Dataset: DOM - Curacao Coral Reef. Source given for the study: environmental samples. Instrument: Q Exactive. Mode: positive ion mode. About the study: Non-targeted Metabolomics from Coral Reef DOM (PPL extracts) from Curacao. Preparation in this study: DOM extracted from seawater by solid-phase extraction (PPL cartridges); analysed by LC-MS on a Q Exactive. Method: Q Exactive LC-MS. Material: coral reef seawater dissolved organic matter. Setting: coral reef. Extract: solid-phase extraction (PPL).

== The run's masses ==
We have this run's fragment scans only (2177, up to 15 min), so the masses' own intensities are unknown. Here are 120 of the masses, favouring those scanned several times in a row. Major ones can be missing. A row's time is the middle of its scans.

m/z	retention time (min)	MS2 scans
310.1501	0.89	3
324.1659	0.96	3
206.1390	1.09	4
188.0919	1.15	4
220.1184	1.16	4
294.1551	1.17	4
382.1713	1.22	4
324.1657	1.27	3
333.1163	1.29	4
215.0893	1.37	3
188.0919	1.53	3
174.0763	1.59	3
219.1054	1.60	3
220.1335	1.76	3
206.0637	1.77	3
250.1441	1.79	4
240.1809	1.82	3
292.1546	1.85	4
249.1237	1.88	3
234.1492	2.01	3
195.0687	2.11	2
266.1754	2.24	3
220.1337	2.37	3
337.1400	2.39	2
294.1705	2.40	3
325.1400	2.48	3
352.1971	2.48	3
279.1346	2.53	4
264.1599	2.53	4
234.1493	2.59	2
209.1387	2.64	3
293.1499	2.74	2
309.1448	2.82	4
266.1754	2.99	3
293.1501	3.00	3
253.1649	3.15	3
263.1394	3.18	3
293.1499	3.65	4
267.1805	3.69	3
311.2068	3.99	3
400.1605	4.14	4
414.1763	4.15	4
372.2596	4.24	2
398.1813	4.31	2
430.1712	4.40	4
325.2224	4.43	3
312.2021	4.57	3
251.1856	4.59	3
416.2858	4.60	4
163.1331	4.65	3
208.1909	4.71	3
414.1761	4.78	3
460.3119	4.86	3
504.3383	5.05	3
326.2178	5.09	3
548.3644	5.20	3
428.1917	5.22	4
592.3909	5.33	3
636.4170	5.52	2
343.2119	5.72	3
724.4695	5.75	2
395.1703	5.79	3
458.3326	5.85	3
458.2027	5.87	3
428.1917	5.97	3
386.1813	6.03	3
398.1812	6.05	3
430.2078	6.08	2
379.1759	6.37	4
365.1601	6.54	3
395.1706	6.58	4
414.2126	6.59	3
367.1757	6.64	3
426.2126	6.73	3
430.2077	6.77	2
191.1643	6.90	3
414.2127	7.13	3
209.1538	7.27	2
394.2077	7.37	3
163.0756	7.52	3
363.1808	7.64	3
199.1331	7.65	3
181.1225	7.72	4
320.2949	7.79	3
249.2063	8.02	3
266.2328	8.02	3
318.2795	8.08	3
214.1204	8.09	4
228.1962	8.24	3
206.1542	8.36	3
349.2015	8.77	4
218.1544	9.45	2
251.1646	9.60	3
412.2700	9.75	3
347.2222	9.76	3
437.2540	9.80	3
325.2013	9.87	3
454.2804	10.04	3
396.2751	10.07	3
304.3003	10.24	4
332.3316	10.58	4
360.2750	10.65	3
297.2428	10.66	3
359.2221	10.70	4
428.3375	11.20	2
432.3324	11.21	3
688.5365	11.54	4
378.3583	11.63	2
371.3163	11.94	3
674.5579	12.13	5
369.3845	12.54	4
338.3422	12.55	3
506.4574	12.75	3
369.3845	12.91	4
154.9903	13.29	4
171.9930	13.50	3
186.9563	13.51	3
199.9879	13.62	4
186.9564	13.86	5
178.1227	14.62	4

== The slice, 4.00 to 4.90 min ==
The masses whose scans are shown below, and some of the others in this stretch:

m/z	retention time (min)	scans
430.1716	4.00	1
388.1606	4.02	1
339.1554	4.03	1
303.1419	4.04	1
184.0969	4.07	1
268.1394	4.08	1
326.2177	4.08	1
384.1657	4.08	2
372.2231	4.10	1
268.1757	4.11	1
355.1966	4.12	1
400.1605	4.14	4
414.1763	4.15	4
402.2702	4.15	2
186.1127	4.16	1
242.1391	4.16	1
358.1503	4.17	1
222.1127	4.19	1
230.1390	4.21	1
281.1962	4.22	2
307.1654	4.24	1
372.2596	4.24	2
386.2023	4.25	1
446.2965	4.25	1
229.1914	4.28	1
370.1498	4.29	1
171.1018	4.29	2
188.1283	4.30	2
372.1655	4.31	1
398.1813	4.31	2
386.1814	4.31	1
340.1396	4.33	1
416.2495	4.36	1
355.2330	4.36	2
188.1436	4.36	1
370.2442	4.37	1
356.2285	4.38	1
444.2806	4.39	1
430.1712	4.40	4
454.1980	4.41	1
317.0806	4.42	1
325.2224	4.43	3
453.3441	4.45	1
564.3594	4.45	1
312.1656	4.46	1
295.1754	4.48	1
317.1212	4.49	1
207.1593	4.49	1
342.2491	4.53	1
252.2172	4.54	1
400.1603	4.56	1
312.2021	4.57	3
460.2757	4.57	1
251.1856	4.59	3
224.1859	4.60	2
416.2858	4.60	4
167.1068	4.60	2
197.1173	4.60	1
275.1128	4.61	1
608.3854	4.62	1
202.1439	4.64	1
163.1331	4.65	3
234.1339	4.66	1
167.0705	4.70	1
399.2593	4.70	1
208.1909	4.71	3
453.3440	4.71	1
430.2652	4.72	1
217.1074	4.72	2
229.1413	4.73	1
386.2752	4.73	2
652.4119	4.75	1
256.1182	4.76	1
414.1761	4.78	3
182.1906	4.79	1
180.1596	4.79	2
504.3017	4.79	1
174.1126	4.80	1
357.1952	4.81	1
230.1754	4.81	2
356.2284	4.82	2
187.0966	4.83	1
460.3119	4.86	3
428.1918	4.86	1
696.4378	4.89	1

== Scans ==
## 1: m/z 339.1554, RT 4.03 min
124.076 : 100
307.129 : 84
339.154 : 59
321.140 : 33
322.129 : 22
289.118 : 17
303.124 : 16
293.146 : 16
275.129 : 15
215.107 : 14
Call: Tentative composition C16H23N2O6+.
Peak formulas, by exact mass:
  339.154 precursor
  322.129 C16H20NO6+ (NH3 lost)
  307.129 C15H19N2O5+ (CH4O lost)
  289.118 C15H17N2O4+
  215.107 C14H15O2+ (C2H8N2O4 lost)
  124.076 C7H10NO+

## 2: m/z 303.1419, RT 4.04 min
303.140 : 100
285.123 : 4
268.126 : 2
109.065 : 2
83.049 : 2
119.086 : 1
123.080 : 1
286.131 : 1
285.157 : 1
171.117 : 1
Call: Likely formula C12H24O7 ([M+Na]+, ion C12H24NaO7+). Another ion of the same compound would help confirm this.
Peak formulas, by exact mass:
  303.140 precursor
  123.080 C8H11O+
  119.086 C9H11+
  109.065 C7H9O+
  83.049 C5H7O+

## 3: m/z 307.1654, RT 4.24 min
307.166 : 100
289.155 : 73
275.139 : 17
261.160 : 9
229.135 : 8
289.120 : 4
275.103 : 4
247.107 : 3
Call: Likely formula C16H22N2O4 ([M+H]+, ion C16H23N2O4+).
Peak formulas, by exact mass:
  307.166 precursor
  289.155 C16H21N2O3+ (H2O lost)
  275.139 C15H19N2O3+ (CH4O lost)
  261.160 C15H21N2O2+ (CH2O2 lost)

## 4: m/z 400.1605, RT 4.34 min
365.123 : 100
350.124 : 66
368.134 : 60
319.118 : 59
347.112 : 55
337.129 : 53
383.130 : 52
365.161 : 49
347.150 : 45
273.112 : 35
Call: Tentative composition C18H26NO9+.
Peak formulas, by exact mass:
  368.134 C17H22NO8+ (CH4O lost)
  365.123 C18H21O8+ (H2O + NH3 lost)
  350.124 C17H20NO7+
  347.112 C18H19O7+ (2 H2O + NH3 lost)
  337.129 C17H21O7+ (CH5NO2 lost)
  319.118 C17H19O6+
  273.112 C16H17O4+

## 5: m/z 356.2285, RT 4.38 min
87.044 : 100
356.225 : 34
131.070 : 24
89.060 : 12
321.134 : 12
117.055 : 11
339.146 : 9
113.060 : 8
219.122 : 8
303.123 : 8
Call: Likely formula C15H30O8 ([M+NH4]+, ion C15H34NO8+).
Peak formulas, by exact mass:
  356.225 precursor
  131.070 C6H11O3+
  117.055 C5H9O3+
  113.060 C6H9O2+
  89.060 C4H9O2+
  87.044 C4H7O2+

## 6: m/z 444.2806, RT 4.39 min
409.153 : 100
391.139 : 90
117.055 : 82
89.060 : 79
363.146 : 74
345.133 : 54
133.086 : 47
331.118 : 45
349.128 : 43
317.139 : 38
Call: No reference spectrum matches. No confident formula. Small ions: 133.086 C6H13O3+, 117.055 C5H9O3+, 89.060 C4H9O2+.

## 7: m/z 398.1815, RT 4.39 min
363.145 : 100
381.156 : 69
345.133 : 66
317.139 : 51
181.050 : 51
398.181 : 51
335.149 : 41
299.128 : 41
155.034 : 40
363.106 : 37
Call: Likely formula C19H24O8 ([M+NH4]+, ion C19H28NO8+).
Peak formulas, by exact mass:
  398.181 precursor
  363.145 C19H23O7+ (H2O + NH3 lost)
  345.133 C19H21O6+ (2 H2O + NH3 lost)
  335.149 C18H23O6+ (CH5NO2 lost)
  317.139 C18H21O5+
  299.128 C18H19O4+
  181.050 C9H9O4+
  155.034 C7H7O4+

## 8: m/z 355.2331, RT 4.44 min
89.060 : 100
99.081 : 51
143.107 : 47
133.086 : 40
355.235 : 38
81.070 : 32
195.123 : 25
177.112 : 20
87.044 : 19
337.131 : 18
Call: Likely formula C16H34O8 ([M+H]+, ion C16H35O8+).
Peak formulas, by exact mass:
  355.235 precursor
  195.123 C8H19O5+ (C8H16O3 lost)
  177.112 C8H17O4+ (C8H18O4 lost)
  143.107 C8H15O2+
  133.086 C6H13O3+
  99.081 C6H11O+
  89.060 C4H9O2+
  87.044 C4H7O2+
  81.070 C6H9+

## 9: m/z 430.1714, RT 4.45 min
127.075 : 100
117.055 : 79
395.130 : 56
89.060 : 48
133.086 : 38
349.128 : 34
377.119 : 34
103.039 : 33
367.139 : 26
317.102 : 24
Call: Likely formula C19H24O10 ([M+NH4]+, ion C19H28NO10+).
Peak formulas, by exact mass:
  367.139 C18H23O8+ (CH5NO2 lost)
  349.128 C18H21O7+
  317.102 C17H17O6+
  133.086 C6H13O3+
  127.075 C7H11O2+
  117.055 C5H9O3+
  103.039 C4H7O3+
  89.060 C4H9O2+

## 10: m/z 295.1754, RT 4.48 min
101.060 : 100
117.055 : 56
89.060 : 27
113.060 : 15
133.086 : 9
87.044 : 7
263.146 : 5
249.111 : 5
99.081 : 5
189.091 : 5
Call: Likely formula C13H26O7 ([M+H]+, ion C13H27O7+).
Peak formulas, by exact mass:
  133.086 C6H13O3+ (C7H14O4 lost)
  117.055 C5H9O3+ (C8H18O4 lost)
  113.060 C6H9O2+
  101.060 C5H9O2+ (C8H18O5 lost)
  99.081 C6H11O+ (C7H16O6 lost)
  89.060 C4H9O2+
  87.044 C4H7O2+

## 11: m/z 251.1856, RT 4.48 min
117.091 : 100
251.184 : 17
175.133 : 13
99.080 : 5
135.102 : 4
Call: Likely formula C12H26O5 ([M+H]+, ion C12H27O5+).
Peak formulas, by exact mass:
  251.184 precursor
  175.133 C9H19O3+ (C3H8O2 lost)
  135.102 C6H15O3+ (C6H12O2 lost)
  117.091 C6H13O2+ (C6H14O3 lost)
  99.080 C6H11O+
Candidates for C12H26O5 [M+H]+, with the chance of each:
  29% CC(O)COCC(C)OC(C)COCC(C)O
  18% Tetrapropylene glycol, CC(O)COC(C)COC(C)COC(C)CO
  17% CC(O)COC(C)COCC(C)OCC(C)O
  9% 1-[2-[2-(2-hydroxypropoxy)propoxy]propoxy]propan-2-ol, CC(O)COCC(C)OCC(C)OCC(C)O
  9% 3-[3-[3-(3-hydroxypropoxy)propoxy]propoxy]propan-1-ol, OCCCOCCCOCCCOCCCO
  18% something else

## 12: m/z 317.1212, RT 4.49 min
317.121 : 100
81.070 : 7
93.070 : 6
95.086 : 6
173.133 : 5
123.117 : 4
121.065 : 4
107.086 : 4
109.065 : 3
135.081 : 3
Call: Likely formula C12H22O8 ([M+Na]+, ion C12H22NaO8+). Another ion of the same compound would help confirm this.
Peak formulas, by exact mass:
  317.121 precursor
  135.081 C9H11O+
  123.117 C9H15+ (C3H7NaO8 lost)
  121.065 C8H9O+
  109.065 C7H9O+
  107.086 C8H11+
  95.086 C7H11+
  93.070 C7H9+
  81.070 C6H9+

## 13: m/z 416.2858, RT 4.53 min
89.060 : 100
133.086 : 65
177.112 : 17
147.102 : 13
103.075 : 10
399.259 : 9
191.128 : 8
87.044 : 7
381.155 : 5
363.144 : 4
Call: Likely formula C18H38O9 ([M+NH4]+, ion C18H42NO9+). Likely class: Organooxygen compounds.
Peak formulas, by exact mass:
  399.259 C18H39O9+ (NH3 lost)
  191.128 C9H19O4+
  177.112 C8H17O4+
  147.102 C7H15O3+
  133.086 C6H13O3+
  103.075 C5H11O2+
  89.060 C4H9O2+
  87.044 C4H7O2+

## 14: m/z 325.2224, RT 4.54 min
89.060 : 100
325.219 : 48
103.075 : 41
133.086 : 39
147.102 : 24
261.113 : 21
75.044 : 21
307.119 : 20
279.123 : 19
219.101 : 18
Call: Likely formula C15H32O7 ([M+H]+, ion C15H33O7+).
Peak formulas, by exact mass:
  325.219 precursor
  147.102 C7H15O3+ (C8H18O4 lost)
  133.086 C6H13O3+ (C9H20O4 lost)
  103.075 C5H11O2+
  89.060 C4H9O2+
  75.044 C3H7O2+

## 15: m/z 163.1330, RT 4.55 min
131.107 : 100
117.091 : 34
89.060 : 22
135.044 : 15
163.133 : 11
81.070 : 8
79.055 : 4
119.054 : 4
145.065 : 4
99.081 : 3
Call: Likely formula C8H18O3 ([M+H]+, ion C8H19O3+).
Peak formulas, by exact mass:
  163.133 precursor
  131.107 C7H15O2+ (CH4O lost)
  117.091 C6H13O2+ (C2H6O lost)
  89.060 C4H9O2+ (C4H10O lost)
  81.070 C6H9+
  79.055 C6H7+

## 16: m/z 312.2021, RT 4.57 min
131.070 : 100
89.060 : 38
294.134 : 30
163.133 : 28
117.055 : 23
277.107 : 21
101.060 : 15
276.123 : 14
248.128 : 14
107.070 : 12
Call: Likely formula C13H26O7 ([M+NH4]+, ion C13H30NO7+).
Peak formulas, by exact mass:
  163.133 C8H19O3+ (C5H11NO4 lost)
  131.070 C6H11O3+
  117.055 C5H9O3+
  107.070 C4H11O3+
  101.060 C5H9O2+
  89.060 C4H9O2+

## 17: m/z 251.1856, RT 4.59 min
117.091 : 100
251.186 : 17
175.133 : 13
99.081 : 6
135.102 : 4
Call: Likely formula C12H26O5 ([M+H]+, ion C12H27O5+).
Peak formulas, by exact mass:
  251.186 precursor
  175.133 C9H19O3+ (C3H8O2 lost)
  117.091 C6H13O2+ (C6H14O3 lost)
  99.081 C6H11O+
Candidates for C12H26O5 [M+H]+, with the chance of each:
  29% CC(O)COCC(C)OC(C)COCC(C)O
  18% Tetrapropylene glycol, CC(O)COC(C)COC(C)COC(C)CO
  17% CC(O)COC(C)COCC(C)OCC(C)O
  9% 1-[2-[2-(2-hydroxypropoxy)propoxy]propoxy]propan-2-ol, CC(O)COCC(C)OCC(C)OCC(C)O
  9% 3-[3-[3-(3-hydroxypropoxy)propoxy]propoxy]propan-1-ol, OCCCOCCCOCCCOCCCO
  18% something else

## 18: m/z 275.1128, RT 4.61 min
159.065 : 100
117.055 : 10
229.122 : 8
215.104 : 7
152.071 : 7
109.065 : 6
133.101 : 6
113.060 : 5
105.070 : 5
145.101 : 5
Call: Tentative composition C12H19O7+.
Peak formulas, by exact mass:
  159.065 C7H11O4+ (C5H8O3 lost)
  145.101 C11H13+
  133.101 C10H13+ (C2H6O7 lost)
  117.055 C5H9O3+ (C7H10O4 lost)
  113.060 C6H9O2+ (C6H10O5 lost)
  109.065 C7H9O+ (C5H10O6 lost)
  105.070 C8H9+ (C4H10O7 lost)

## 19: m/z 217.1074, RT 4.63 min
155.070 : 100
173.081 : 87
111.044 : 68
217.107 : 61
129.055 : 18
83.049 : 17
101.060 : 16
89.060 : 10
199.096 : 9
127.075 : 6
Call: The ion is C10H17O5+.
Peak formulas, by exact mass:
  217.107 precursor
  199.096 C10H15O4+ (H2O lost)
  173.081 C8H13O4+ (C2H4O lost)
  155.070 C8H11O3+ (C2H6O2 lost)
  129.055 C6H9O3+ (C4H8O2 lost)
  127.075 C7H11O2+ (C3H6O3 lost)
  111.044 C6H7O2+ (C4H10O3 lost)
  101.060 C5H9O2+ (C5H8O3 lost)
  89.060 C4H9O2+ (C6H8O3 lost)
  83.049 C5H7O+ (C5H10O4 lost)

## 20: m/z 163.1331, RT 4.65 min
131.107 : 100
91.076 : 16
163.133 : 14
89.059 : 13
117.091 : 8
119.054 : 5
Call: The ion is C8H19O3+.
Peak formulas, by exact mass:
  163.133 precursor
  131.107 C7H15O2+ (CH4O lost)
  117.091 C6H13O2+ (C2H6O lost)
  91.076 C4H11O2+ (C4H8O lost)
  89.059 C4H9O2+ (C4H10O lost)

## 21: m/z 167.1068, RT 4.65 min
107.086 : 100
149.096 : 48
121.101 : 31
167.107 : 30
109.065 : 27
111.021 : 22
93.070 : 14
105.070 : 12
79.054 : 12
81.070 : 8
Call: The ion is C10H15O2+. Possibly formed in the source.
Peak formulas, by exact mass:
  167.107 precursor
  149.096 C10H13O+ (H2O lost)
  121.101 C9H13+ (CH2O2 lost)
  109.065 C7H9O+ (C3H6O lost)
  107.086 C8H11+ (C2H4O2 lost)
  105.070 C8H9+ (C2H6O2 lost)
  93.070 C7H9+ (C3H6O2 lost)
  81.070 C6H9+ (C4H6O2 lost)
  79.054 C6H7+ (C4H8O2 lost)

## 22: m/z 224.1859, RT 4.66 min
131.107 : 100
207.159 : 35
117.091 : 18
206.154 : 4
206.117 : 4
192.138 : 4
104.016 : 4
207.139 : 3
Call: Likely formula C10H22O4 ([M+NH4]+, ion C10H26NO4+). Likely class: Organooxygen compounds.
Peak formulas, by exact mass:
  207.159 C10H23O4+ (NH3 lost)
  131.107 C7H15O2+
  117.091 C6H13O2+
Candidates for C10H22O4 [M+NH4]+, with the chance of each:
  8% COCC(C)OCC(C)OCC(C)O
  7% 3-[3-(3-methoxypropoxy)propoxy]propan-1-ol, COCCCOCCCOCCCO
  7% 1-[1-(2-methoxypropoxy)propan-2-yloxy]propan-2-ol, COC(C)COCC(C)OCC(C)O
  3% 1-[2-(2-methoxypropoxy)propoxy]propan-2-ol, COC(C)COC(C)COCC(C)O
  75% something else

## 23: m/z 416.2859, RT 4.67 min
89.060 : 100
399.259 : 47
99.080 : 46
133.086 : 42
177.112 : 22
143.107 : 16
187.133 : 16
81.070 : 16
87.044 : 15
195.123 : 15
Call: Likely formula C18H38O9 ([M+NH4]+, ion C18H42NO9+).
Peak formulas, by exact mass:
  399.259 C18H39O9+ (NH3 lost)
  195.123 C8H19O5+
  187.133 C10H19O3+
  177.112 C8H17O4+
  143.107 C8H15O2+
  133.086 C6H13O3+
  99.080 C6H11O+
  89.060 C4H9O2+
  87.044 C4H7O2+
  81.070 C6H9+

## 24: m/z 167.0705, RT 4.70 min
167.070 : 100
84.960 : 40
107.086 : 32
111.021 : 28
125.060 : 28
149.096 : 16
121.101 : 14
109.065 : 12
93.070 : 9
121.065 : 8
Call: Likely formula C9H10O3 ([M+H]+, ion C9H11O3+).

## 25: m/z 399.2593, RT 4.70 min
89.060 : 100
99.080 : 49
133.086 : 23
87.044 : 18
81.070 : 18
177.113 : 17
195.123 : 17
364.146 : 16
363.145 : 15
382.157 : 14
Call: Likely formula C18H38O9 ([M+H]+, ion C18H39O9+).
Peak formulas, by exact mass:
  195.123 C8H19O5+
  177.113 C8H17O4+
  133.086 C6H13O3+
  99.080 C6H11O+
  89.060 C4H9O2+
  87.044 C4H7O2+
  81.070 C6H9+

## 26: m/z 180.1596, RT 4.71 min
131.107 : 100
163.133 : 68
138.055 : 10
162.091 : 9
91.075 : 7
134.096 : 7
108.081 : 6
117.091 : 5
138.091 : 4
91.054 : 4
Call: Likely formula C8H18O3 ([M+NH4]+, ion C8H22NO3+).
Peak formulas, by exact mass:
  163.133 C8H19O3+ (NH3 lost)
  131.107 C7H15O2+
  117.091 C6H13O2+
  91.075 C4H11O2+ (C4H11NO lost)

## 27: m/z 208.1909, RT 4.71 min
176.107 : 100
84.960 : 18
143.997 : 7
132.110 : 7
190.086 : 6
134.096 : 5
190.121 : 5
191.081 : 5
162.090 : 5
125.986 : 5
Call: Tentative composition C10H26NO3+. This spectrum alone may not be enough to confirm it. Much of the strong signal is not assigned to this ion.

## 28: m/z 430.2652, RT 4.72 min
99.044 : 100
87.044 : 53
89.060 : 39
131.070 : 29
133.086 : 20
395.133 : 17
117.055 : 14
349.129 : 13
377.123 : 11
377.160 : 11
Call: Likely formula C18H36O10 ([M+NH4]+, ion C18H40NO10+). A better scan would help confirm this.
Peak formulas, by exact mass:
  133.086 C6H13O3+
  131.070 C6H11O3+
  117.055 C5H9O3+
  99.044 C5H7O2+
  89.060 C4H9O2+
  87.044 C4H7O2+

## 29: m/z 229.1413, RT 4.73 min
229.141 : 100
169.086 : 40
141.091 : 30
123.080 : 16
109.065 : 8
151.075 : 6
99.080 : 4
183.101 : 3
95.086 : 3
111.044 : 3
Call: Likely formula C10H22O4 ([M+Na]+, ion C10H22NaO4+). Likely class: Organooxygen compounds. Another ion of the same compound would help confirm this.
Peak formulas, by exact mass:
  229.141 precursor
  141.091 C8H13O2+
  123.080 C8H11O+
  109.065 C7H9O+
  99.080 C6H11O+
  95.086 C7H11+

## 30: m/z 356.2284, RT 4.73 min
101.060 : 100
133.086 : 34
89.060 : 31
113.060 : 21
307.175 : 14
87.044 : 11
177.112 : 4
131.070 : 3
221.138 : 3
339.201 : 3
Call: Likely formula C15H30O8 ([M+NH4]+, ion C15H34NO8+).
Peak formulas, by exact mass:
  307.175 C14H27O7+
  133.086 C6H13O3+
  113.060 C6H9O2+
  101.060 C5H9O2+
  89.060 C4H9O2+
  87.044 C4H7O2+
Candidates for C15H30O8 [M+NH4]+, with the chance of each:
  12% OCCOCCOCCOCCOCCOCCOCC1CO1
  6% O=CCCOCCOCCOCCOCCOCCOCCO (in silico)
  4% CC(=O)COCCOCCOCCOCCOCCOCCO (in silico)
  78% something else

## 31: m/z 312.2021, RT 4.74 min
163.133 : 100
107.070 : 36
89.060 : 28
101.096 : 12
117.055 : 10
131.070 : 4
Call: Likely formula C13H26O7 ([M+NH4]+, ion C13H30NO7+).
Peak formulas, by exact mass:
  163.133 C8H19O3+ (C5H11NO4 lost)
  117.055 C5H9O3+
  107.070 C4H11O3+
  101.096 C6H13O+
  89.060 C4H9O2+
Candidates for C13H26O7 [M+NH4]+, with the chance of each:
  11% CCCCOCCOCCOC1OCC(O)C(O)C1O (in silico)
  89% something else

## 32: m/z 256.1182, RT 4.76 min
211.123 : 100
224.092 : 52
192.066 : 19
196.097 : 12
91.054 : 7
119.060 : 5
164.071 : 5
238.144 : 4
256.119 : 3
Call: Likely formula C12H17NO5 ([M+H]+, ion C12H18NO5+).

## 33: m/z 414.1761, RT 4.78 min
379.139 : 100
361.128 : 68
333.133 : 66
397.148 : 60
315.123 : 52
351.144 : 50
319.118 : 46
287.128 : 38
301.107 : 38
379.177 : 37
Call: Likely formula C19H24O9 ([M+NH4]+, ion C19H28NO9+).
Peak formulas, by exact mass:
  379.139 C19H23O8+ (H2O + NH3 lost)
  361.128 C19H21O7+ (2 H2O + NH3 lost)
  351.144 C18H23O7+ (CH5NO2 lost)
  333.133 C18H21O6+
  319.118 C17H19O6+
  315.123 C18H19O5+
  301.107 C17H17O5+
  287.128 C17H19O4+

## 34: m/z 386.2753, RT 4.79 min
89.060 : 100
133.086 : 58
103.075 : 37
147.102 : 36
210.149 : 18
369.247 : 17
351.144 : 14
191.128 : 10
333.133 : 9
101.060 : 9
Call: Likely formula C17H36O8 ([M+NH4]+, ion C17H40NO8+).
Peak formulas, by exact mass:
  210.149 C12H20NO2+
  191.128 C9H19O4+
  147.102 C7H15O3+
  133.086 C6H13O3+
  103.075 C5H11O2+
  101.060 C5H9O2+
  89.060 C4H9O2+

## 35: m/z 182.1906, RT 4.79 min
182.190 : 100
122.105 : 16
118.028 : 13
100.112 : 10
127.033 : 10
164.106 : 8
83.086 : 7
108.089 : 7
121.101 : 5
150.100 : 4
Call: Tentative composition C12H24N+.

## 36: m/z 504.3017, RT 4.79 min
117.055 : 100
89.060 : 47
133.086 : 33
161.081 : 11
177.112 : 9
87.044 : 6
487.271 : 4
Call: [M+NH4]+ of C21H42O12, probably COC(=O)COCCOCCOCCOCCOCCOCCOCCOCCOCCO.
Peak formulas, by exact mass:
  177.112 C8H17O4+ from *CCOCCOCCOCCO
  161.081 C7H13O4+
  133.086 C6H13O3+ from *CCOCCOCCO
  117.055 C5H9O3+
  89.060 C4H9O2+ from *CCOCCO
  87.044 C4H7O2+
Candidates for C21H42O12 [M+NH4]+, with the chance of each:
  78% COC(=O)COCCOCCOCCOCCOCCOCCOCCOCCOCCO
  22% something else

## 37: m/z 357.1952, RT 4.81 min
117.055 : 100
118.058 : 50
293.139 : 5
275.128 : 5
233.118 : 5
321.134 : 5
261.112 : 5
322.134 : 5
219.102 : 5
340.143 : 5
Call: Tentative composition C14H30NO9+. What was isolated is the M+1 isotope of that ion.

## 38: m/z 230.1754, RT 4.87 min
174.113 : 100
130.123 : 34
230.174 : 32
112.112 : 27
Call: [M+H]+ of C12H23NO3, probably Icaridin, CCC(C)OC(=O)N1CCCCC1CCO.
Peak formulas, by exact mass:
  230.174 precursor
  174.113 C8H16NO3+ from *OC(=O)N1CCCCC1CCO
  130.123 C7H16NO+ from *N1CCCCC1CCO
  112.112 C7H14N+ (C5H10O3 lost)
Candidates for C12H23NO3 [M+H]+, with the chance of each:
  81% Icaridin, CCC(C)OC(=O)N1CCCCC1CCO
  19% something else

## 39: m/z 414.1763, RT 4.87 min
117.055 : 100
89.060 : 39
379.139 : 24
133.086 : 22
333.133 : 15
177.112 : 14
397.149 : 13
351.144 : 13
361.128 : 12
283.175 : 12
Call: The ion is C19H28NO9+.
Peak formulas, by exact mass:
  397.149 C19H25O9+ (NH3 lost)
  379.139 C19H23O8+ (H2O + NH3 lost)
  361.128 C19H21O7+ (2 H2O + NH3 lost)
  351.144 C18H23O7+ (CH5NO2 lost)
  333.133 C18H21O6+
  177.112 C8H17O4+
  133.086 C6H13O3+
  117.055 C5H9O3+
  89.060 C4H9O2+

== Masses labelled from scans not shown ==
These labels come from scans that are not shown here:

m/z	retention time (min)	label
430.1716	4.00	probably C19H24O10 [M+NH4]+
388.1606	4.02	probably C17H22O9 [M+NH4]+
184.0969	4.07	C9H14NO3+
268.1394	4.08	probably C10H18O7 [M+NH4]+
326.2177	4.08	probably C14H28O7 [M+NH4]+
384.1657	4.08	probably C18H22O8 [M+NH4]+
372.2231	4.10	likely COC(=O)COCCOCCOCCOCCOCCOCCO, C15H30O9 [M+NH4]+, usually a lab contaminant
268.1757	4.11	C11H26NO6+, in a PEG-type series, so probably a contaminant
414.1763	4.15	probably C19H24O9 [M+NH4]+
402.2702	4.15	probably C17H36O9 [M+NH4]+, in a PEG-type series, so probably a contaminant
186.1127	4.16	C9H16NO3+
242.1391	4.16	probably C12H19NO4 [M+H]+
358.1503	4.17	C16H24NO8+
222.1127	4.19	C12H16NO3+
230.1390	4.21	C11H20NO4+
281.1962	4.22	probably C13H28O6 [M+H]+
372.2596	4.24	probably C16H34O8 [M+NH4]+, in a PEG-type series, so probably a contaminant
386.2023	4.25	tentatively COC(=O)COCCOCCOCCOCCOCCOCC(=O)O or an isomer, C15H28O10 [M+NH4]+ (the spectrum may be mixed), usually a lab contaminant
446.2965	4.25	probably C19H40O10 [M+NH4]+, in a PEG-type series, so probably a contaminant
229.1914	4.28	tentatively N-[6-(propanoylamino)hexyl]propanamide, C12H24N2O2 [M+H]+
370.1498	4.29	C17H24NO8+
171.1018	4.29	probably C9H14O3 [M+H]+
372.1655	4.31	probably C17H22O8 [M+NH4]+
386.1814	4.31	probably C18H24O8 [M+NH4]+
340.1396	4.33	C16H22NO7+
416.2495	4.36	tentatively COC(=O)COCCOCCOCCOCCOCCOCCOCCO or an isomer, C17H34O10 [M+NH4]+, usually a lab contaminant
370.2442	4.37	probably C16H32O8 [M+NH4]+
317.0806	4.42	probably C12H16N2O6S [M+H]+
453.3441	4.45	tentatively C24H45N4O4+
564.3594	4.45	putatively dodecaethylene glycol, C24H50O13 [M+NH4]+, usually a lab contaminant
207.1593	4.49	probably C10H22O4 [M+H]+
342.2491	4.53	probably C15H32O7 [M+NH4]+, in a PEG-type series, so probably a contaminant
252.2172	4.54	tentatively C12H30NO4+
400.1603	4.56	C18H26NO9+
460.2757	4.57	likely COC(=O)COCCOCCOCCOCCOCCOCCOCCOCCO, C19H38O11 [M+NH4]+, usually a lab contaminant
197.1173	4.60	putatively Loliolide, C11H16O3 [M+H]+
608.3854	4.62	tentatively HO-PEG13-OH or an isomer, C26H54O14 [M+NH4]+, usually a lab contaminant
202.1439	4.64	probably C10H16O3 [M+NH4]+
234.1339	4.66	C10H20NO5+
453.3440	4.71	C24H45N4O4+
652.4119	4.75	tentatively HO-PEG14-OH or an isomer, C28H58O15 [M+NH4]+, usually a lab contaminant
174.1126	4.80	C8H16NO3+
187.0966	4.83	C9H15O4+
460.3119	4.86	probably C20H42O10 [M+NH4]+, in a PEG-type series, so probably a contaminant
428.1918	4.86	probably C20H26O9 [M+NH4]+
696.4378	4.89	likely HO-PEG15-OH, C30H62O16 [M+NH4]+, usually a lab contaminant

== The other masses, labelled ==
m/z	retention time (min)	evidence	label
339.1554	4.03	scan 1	tentatively C16H23N2O6+
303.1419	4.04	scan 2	probably C12H24O7 [M+Na]+
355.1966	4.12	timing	probably [M+H]+ of the molecule that gives 372.2231 (likely COC(=O)COCCOCCOCCOCCOCCOCCO), usually a lab contaminant
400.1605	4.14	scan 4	tentatively C18H26NO9+
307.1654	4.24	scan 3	probably C16H22N2O4 [M+H]+
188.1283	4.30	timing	probably [M+NH4]+ of the molecule that gives 171.1018 (C9H14O3)
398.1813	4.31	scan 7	probably C19H24O8 [M+NH4]+
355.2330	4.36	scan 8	probably C16H34O8 [M+H]+, in a PEG-type series, so probably a contaminant
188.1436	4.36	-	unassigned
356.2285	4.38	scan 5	probably C15H30O8 [M+NH4]+, in a PEG-type series, so probably a contaminant
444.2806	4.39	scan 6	unassigned
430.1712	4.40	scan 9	probably C19H24O10 [M+NH4]+
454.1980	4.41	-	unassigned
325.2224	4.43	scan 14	probably C15H32O7 [M+H]+
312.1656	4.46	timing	probably [M+NH4]+ of the molecule that gives 317.1212 (C12H22O8)
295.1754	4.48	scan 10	probably C13H26O7 [M+H]+
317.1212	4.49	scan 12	probably C12H22O8 [M+Na]+
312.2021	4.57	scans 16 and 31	probably C13H26O7 [M+NH4]+, in a PEG-type series, so probably a contaminant
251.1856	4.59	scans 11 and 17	probably C12H26O5 [M+H]+
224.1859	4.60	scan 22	probably C10H22O4 [M+NH4]+
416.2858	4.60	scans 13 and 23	probably C18H38O9 [M+NH4]+, in a PEG-type series, so probably a contaminant
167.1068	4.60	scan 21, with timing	probably [M+H-H2O]+ of the molecule that gives 202.1439 (C10H16O3)
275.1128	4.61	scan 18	tentatively C12H19O7+
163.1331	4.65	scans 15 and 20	probably C8H18O3 [M+H]+
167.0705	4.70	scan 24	probably C9H10O3 [M+H]+
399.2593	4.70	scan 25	probably C18H38O9 [M+H]+, in a PEG-type series, so probably a contaminant
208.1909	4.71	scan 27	tentatively C10H26NO3+ (the spectrum may be mixed)
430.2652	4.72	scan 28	probably C18H36O10 [M+NH4]+
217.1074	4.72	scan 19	C10H17O5+
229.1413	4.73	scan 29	probably C10H22O4 [M+Na]+
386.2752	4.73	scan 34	probably C17H36O8 [M+NH4]+, in a PEG-type series, so probably a contaminant
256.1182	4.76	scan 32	probably C12H17NO5 [M+H]+
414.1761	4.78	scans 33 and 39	probably C19H24O9 [M+NH4]+
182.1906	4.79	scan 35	tentatively C12H24N+
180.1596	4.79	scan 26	probably C8H18O3 [M+NH4]+
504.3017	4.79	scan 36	likely COC(=O)COCCOCCOCCOCCOCCOCCOCCOCCOCCO, C21H42O12 [M+NH4]+, usually a lab contaminant
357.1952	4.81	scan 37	perhaps an isotope peak of C14H30NO9+
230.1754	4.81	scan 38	likely Icaridin, C12H23NO3 [M+H]+
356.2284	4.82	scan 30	probably C15H30O8 [M+NH4]+, in a PEG-type series, so probably a contaminant

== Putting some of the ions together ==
- At 4.10 min, 2 masses probably come from one molecule, likely COC(=O)COCCOCCOCCOCCOCCOCCO (C15H30O9), usually a lab contaminant: 372.2231 [M+NH4]+ and 355.1966 [M+H]+.
- At 4.29 min, 2 masses probably come from one molecule, C9H14O3: 171.1018 [M+H]+ and 188.1283 [M+NH4]+.
- At 4.49 min, 2 masses probably come from one molecule, C12H22O8: 317.1212 [M+Na]+ and 312.1656 [M+NH4]+.
- At 4.64 min, 2 masses probably come from one molecule, C10H16O3: 202.1439 [M+NH4]+ and 167.1068 [M+H-H2O]+.